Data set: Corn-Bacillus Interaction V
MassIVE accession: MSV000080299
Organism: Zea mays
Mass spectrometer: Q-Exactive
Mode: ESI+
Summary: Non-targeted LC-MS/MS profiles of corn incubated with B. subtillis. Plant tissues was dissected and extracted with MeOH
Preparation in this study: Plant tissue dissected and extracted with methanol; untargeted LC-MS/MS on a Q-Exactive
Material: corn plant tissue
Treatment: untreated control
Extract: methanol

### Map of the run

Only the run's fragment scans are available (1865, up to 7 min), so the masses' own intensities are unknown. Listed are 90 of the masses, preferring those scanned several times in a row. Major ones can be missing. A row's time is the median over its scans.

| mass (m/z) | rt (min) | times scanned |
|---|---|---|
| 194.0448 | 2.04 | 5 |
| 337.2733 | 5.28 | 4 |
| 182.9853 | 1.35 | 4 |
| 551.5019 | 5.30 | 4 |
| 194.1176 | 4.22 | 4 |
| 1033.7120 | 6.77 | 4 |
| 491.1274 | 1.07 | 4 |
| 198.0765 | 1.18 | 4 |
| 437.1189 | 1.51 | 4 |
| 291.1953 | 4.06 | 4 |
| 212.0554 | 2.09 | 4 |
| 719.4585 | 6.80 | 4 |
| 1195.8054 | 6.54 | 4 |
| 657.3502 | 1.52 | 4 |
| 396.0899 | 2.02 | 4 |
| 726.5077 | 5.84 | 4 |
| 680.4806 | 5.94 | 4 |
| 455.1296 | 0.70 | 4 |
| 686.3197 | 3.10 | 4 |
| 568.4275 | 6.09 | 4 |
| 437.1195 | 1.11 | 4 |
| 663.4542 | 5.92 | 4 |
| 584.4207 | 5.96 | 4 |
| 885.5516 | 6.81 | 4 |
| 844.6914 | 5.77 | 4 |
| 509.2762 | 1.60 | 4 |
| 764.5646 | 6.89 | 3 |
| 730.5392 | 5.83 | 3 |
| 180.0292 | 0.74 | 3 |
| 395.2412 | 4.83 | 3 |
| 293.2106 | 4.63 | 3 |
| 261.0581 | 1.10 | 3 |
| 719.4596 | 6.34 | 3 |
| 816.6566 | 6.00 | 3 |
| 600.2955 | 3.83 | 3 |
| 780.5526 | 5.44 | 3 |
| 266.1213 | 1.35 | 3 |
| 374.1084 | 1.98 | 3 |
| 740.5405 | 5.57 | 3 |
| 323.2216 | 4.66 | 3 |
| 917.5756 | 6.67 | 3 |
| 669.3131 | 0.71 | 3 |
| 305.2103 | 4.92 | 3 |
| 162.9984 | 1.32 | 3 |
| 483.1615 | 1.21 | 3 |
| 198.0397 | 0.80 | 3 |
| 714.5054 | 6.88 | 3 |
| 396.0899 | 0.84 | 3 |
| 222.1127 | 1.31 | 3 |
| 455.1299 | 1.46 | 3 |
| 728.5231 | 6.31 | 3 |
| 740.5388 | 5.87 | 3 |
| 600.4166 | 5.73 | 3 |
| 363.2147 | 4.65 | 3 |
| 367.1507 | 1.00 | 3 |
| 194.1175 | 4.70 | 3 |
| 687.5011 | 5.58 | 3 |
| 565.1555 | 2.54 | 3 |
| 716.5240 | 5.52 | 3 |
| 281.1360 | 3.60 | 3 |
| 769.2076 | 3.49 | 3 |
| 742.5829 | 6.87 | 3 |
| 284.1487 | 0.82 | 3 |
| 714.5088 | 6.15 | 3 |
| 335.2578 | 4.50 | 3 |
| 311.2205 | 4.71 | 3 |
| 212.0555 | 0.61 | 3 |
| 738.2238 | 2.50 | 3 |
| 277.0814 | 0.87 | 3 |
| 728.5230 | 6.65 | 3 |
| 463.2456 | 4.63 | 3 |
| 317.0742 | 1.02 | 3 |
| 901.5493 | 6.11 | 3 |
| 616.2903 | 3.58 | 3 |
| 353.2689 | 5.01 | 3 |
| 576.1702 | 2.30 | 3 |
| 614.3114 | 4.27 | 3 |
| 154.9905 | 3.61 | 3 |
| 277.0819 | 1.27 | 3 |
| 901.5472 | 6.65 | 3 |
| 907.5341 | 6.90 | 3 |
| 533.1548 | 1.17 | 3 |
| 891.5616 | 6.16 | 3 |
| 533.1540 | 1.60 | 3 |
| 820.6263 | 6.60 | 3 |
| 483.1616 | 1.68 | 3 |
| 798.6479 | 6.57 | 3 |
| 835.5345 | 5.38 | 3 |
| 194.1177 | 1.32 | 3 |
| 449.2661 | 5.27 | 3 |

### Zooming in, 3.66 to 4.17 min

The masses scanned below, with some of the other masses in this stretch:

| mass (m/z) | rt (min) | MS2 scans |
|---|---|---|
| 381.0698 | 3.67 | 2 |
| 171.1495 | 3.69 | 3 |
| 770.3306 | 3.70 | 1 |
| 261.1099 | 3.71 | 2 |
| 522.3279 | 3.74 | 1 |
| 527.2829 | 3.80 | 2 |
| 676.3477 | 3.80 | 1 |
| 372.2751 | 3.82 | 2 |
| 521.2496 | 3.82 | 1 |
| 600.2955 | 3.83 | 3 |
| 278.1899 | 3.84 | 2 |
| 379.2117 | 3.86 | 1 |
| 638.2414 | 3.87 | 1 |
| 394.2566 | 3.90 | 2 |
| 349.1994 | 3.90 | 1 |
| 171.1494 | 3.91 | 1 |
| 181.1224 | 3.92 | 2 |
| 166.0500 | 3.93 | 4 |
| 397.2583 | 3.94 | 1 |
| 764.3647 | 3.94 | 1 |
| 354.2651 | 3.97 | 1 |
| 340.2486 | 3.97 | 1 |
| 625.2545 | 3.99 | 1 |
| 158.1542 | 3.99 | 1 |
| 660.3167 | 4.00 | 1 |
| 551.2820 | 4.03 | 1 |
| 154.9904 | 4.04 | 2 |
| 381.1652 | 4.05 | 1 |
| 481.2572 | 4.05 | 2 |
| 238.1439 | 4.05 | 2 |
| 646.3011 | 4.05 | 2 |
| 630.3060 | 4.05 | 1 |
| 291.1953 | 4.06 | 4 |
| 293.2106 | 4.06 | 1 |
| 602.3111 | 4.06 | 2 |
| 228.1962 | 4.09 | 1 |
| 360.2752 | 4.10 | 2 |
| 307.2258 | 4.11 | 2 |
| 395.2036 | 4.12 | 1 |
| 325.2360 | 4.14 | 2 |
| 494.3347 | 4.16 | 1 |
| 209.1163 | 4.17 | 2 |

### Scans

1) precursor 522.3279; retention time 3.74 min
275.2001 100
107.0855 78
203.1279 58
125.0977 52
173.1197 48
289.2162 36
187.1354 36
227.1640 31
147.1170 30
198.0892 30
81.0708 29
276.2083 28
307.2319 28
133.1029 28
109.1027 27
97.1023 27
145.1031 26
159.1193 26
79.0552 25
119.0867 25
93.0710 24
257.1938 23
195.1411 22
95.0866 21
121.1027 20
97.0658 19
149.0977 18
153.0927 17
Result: The ion is C25H48NO10+. Confidence 0.93.
Peak assignments:
  276.2083 = C18H28O2+•
  275.2001 = C18H27O2+
  227.1640 = C13H23O3+
  203.1279 = C10H19O4+
  198.0892 = C10H14O4+•
  187.1354 = C13H17N+•
  173.1197 = C12H15N+•
  147.1170 = C11H15+
  107.0855 = C8H11+
  97.0658 = C6H9O+
  81.0708 = C6H9+
  79.0552 = C6H7+

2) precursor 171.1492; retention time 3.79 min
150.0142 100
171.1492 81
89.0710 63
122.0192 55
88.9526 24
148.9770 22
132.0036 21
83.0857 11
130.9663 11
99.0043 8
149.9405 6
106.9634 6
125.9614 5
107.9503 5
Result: Tentative composition C9H19N2O+. This spectrum alone may not be enough to confirm it. Some main peaks are unassigned, so the spectrum may be mixed.

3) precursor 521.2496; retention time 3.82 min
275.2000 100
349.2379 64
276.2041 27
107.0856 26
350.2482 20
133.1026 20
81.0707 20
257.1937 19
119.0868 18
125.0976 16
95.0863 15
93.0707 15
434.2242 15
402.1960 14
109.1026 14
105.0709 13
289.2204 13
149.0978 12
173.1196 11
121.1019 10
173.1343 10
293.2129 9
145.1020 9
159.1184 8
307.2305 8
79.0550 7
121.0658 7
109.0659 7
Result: Ion C24H42O10P+, likely [M+H]+ of C24H41O10P; structure open. This scan alone may not settle the call. Confidence 0.79.
Peak assignments:
  402.1960 = C23H31O4P+•
  349.2379 = C21H33O4+
  293.2129 = C18H29O3+
  275.2000 = C18H27O2+
  145.1020 = C11H13+
  121.1019 = C9H13+
  121.0658 = C8H9O+
  107.0856 = C8H11+
  105.0709 = C8H9+
  95.0863 = C7H11+
  93.0707 = C7H9+
  81.0707 = C6H9+
  79.0550 = C6H7+

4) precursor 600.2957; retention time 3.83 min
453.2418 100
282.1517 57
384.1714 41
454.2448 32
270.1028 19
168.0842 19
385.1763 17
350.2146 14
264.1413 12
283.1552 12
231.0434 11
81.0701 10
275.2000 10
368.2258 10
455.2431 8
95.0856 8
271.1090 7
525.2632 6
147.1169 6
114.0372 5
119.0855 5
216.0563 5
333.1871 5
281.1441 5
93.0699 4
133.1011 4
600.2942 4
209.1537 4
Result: Tentative composition C28H46N3O9S+. This scan alone may not settle the call. Confidence 0.70.
Peak assignments:
  600.2942 = C28H46N3O9S+ (precursor)
  525.2632 = C26H41N2O7S+ (C2H5NO2 lost)
  453.2418 = C23H37N2O5S+
  384.1714 = C18H28N2O5S+•
  350.2146 = C20H32NO2S+
  333.1871 = C20H29O2S+
  282.1517 = C15H24NO2S+
  275.2000 = C18H27O2+
  270.1028 = C18H12N3+
  264.1413 = C15H22NOS+
  209.1537 = C13H21O2+
  168.0842 = C9H14NS+
  147.1169 = C11H15+
  133.1011 = C10H13+
  119.0855 = C9H11+
  114.0372 = C5H8NS+
  95.0856 = C7H11+
  93.0699 = C7H9+
  81.0701 = C6H9+

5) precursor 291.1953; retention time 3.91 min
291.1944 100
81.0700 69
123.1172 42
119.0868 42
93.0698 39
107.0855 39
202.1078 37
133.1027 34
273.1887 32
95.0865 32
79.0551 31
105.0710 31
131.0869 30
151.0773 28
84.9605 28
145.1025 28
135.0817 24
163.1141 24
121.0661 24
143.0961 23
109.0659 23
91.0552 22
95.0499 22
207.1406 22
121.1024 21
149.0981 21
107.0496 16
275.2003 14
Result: The ion is C18H27O3+. This scan alone may not settle the call.

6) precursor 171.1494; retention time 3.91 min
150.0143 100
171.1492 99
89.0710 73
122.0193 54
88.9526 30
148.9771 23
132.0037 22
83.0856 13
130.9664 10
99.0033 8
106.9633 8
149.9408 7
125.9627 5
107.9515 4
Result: Tentative composition C9H19N2O+. This spectrum alone may not be enough to confirm it. Some main peaks are unassigned, so the spectrum may be mixed.

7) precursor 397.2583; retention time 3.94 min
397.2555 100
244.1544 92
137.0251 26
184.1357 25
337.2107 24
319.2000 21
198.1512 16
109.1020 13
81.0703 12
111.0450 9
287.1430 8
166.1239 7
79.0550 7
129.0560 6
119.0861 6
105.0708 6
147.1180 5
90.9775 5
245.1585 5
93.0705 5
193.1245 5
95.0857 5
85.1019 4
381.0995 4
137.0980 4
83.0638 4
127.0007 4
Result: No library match. No formula scored well. By mass alone: 119.0861 C9H11+, 111.0450 C6H7O2+, 109.1020 C8H13+, 105.0708 C8H9+, 95.0857 C7H11+, 93.0705 C7H9+, 81.0703 C6H9+, 79.0550 C6H7+.

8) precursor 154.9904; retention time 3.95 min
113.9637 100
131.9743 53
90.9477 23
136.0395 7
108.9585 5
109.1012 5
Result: Reads as inorganic or metal-containing ion. Confidence 0.80.

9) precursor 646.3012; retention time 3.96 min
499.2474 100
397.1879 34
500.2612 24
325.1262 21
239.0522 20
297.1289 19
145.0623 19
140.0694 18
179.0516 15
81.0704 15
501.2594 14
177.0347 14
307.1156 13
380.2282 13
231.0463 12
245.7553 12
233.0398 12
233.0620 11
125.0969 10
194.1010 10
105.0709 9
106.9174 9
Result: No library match. No formula scored well. By mass alone: 125.0969 C8H13O+, 105.0709 C8H9+, 81.0704 C6H9+.

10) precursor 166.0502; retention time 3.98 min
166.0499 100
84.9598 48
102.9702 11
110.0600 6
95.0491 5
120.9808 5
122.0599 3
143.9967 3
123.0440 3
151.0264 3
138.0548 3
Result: Probably not a sample metabolite as such: calcium adduct ion, CaC2H12N3O3+. Confidence 0.59.

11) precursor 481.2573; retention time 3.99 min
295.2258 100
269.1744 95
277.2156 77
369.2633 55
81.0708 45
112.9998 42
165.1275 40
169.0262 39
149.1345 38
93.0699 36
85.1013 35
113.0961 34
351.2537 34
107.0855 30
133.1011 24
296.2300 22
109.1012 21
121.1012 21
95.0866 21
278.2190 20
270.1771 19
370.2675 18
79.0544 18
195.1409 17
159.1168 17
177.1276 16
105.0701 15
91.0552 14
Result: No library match. No formula scored well. By mass alone: 159.1168 C12H15+, 133.1011 C10H13+, 121.1012 C9H13+, 109.1012 C8H13+, 107.0855 C8H11+, 105.0701 C8H9+, 95.0866 C7H11+, 93.0699 C7H9+, 91.0552 C7H7+, 85.1013 C6H13+, 81.0708 C6H9+, 79.0544 C6H7+.

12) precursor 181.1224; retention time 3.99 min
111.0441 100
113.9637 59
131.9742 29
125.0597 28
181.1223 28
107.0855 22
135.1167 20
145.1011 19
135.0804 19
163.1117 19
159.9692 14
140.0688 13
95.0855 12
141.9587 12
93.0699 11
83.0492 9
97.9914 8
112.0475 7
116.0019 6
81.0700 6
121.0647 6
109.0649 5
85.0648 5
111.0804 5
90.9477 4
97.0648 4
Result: Ion C11H17O2+, likely [M+H]+ of C11H16O2; structure open. Confidence 0.76.
Peak assignments:
  181.1223 = C11H17O2+ (precursor)
  163.1117 = C11H15O+ (H2O lost)
  145.1011 = C11H13+ (2 H2O lost)
  135.1167 = C10H15+ (CH2O2 lost)
  135.0804 = C9H11O+ (C2H6O lost)
  125.0597 = C7H9O2+ (C4H8 lost)
  121.0647 = C8H9O+ (C3H8O lost)
  111.0804 = C7H11O+ (C4H6O lost)
  111.0441 = C6H7O2+ (C5H10 lost)
  109.0649 = C7H9O+ (C4H8O lost)
  107.0855 = C8H11+ (C3H6O2 lost)
  97.0648 = C6H9O+ (C5H8O lost)
  95.0855 = C7H11+ (C4H6O2 lost)
  93.0699 = C7H9+ (C4H8O2 lost)
  85.0648 = C5H9O+ (C6H8O lost)
  83.0492 = C5H7O+ (C6H10O lost)
  81.0700 = C6H9+

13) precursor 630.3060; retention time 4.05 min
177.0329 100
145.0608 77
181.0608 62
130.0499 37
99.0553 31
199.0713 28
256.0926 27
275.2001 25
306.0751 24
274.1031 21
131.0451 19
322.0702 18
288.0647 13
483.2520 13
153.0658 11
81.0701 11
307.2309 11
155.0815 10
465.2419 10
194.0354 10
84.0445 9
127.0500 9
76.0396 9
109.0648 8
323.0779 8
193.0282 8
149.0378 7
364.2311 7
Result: Tentative composition C29H48N3O10S+. Confidence 0.63.
Peak assignments:
  307.2309 = C16H35O3S+
  275.2001 = C18H27O2+
  274.1031 = C10H16N3O6+
  256.0926 = C10H14N3O5+
  199.0713 = C8H11N2O4+
  181.0608 = C8H9N2O3+
  155.0815 = C7H11N2O2+
  153.0658 = C7H9N2O2+
  145.0608 = C5H9N2O3+
  131.0451 = C4H7N2O3+
  130.0499 = C5H8NO3+
  127.0500 = C5H7N2O2+
  109.0648 = C7H9O+
  99.0553 = C4H7N2O+
  84.0445 = C4H6NO+
  81.0701 = C6H9+
  76.0396 = C2H6NO2+

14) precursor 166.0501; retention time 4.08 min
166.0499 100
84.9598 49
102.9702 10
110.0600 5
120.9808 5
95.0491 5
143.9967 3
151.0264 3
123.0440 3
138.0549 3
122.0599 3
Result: Probably not a sample metabolite as such: calcium adduct ion, CaC2H12N3O3+. Confidence 0.59.

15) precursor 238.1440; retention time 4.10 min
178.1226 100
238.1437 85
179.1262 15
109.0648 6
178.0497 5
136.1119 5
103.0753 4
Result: Ion C13H20NO3+, likely [M+H]+ of C13H19NO3; structure open. Confidence 0.76.
Peak assignments:
  238.1437 = C13H20NO3+ (precursor)
  178.1226 = C11H16NO+ (C2H4O2 lost)
  136.1119 = C9H14N+
  109.0648 = C7H9O+
  103.0753 = C5H11O2+

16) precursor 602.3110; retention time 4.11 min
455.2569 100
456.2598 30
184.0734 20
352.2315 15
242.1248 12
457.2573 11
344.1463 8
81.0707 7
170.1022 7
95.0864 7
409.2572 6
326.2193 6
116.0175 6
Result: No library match. No formula scored well. By mass alone: 95.0864 C7H11+, 81.0707 C6H9+.

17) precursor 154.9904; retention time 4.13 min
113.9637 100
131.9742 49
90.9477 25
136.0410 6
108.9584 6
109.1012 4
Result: Reads as inorganic or metal-containing ion. Confidence 0.80.

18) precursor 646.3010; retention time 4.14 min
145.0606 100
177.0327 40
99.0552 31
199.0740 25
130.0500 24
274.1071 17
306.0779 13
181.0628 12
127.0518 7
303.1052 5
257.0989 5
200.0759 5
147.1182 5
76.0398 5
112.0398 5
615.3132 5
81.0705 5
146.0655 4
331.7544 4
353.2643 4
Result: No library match. No formula scored well. By mass alone: 145.0606 C5H9N2O3+, 130.0500 C5H8NO3+, 112.0398 C5H6NO2+, 99.0552 C4H7N2O+, 76.0398 C2H6NO2+.

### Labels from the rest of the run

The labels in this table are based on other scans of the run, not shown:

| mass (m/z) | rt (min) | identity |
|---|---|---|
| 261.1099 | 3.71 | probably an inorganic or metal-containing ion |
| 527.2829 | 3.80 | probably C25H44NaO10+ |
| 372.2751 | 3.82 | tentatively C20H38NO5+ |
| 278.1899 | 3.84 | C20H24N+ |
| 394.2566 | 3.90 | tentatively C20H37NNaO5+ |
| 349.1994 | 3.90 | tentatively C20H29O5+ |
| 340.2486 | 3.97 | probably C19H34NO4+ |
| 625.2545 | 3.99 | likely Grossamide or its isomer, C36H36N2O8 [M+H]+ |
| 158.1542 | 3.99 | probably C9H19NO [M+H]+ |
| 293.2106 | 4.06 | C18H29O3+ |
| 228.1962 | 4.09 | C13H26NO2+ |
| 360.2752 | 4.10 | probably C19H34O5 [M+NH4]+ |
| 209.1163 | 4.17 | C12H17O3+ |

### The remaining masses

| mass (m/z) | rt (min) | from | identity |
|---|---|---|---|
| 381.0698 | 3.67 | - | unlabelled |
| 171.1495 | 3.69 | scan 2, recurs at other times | tentatively C9H19N2O+ (the spectrum may be mixed) (perhaps background, or a peak's tail) |
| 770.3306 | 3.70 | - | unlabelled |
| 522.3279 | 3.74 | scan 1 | C25H48NO10+ |
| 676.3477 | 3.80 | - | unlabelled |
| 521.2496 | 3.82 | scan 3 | probably C24H41O10P [M+H]+ |
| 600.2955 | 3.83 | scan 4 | tentatively C28H46N3O9S+ |
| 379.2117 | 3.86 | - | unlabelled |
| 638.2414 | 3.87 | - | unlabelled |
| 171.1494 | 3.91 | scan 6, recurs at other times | tentatively C9H19N2O+ (the spectrum may be mixed) (perhaps background, or a peak's tail) |
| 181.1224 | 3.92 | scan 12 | probably C11H16O2 [M+H]+ |
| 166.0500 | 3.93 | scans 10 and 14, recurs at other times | probably a calcium adduct ion (perhaps background, or a peak's tail) |
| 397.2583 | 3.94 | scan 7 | unlabelled |
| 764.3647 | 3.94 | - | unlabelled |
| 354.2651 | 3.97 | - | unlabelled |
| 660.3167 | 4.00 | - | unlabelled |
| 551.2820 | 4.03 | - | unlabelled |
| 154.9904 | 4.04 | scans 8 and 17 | probably an inorganic or metal-containing ion |
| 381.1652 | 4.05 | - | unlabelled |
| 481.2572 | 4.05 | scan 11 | unlabelled |
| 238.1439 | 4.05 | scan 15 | probably C13H19NO3 [M+H]+ |
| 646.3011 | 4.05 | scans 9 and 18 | unlabelled |
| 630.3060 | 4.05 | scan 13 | tentatively C29H48N3O10S+ |
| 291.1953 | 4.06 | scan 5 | probably C18H27O3+ |
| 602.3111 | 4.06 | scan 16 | unlabelled |
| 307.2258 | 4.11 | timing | probably [M+H-2H2O]+ of the molecule that gives 360.2752 (C19H34O5) |
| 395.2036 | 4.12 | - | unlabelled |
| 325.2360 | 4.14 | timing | probably [M+H-H2O]+ of the molecule that gives 360.2752 (C19H34O5) |
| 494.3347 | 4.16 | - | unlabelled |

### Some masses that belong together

- At 4.10 min, 3 masses probably come from one molecule, C19H34O5: 360.2752 [M+NH4]+, 325.2360 [M+H-H2O]+ and 307.2258 [M+H-2H2O]+.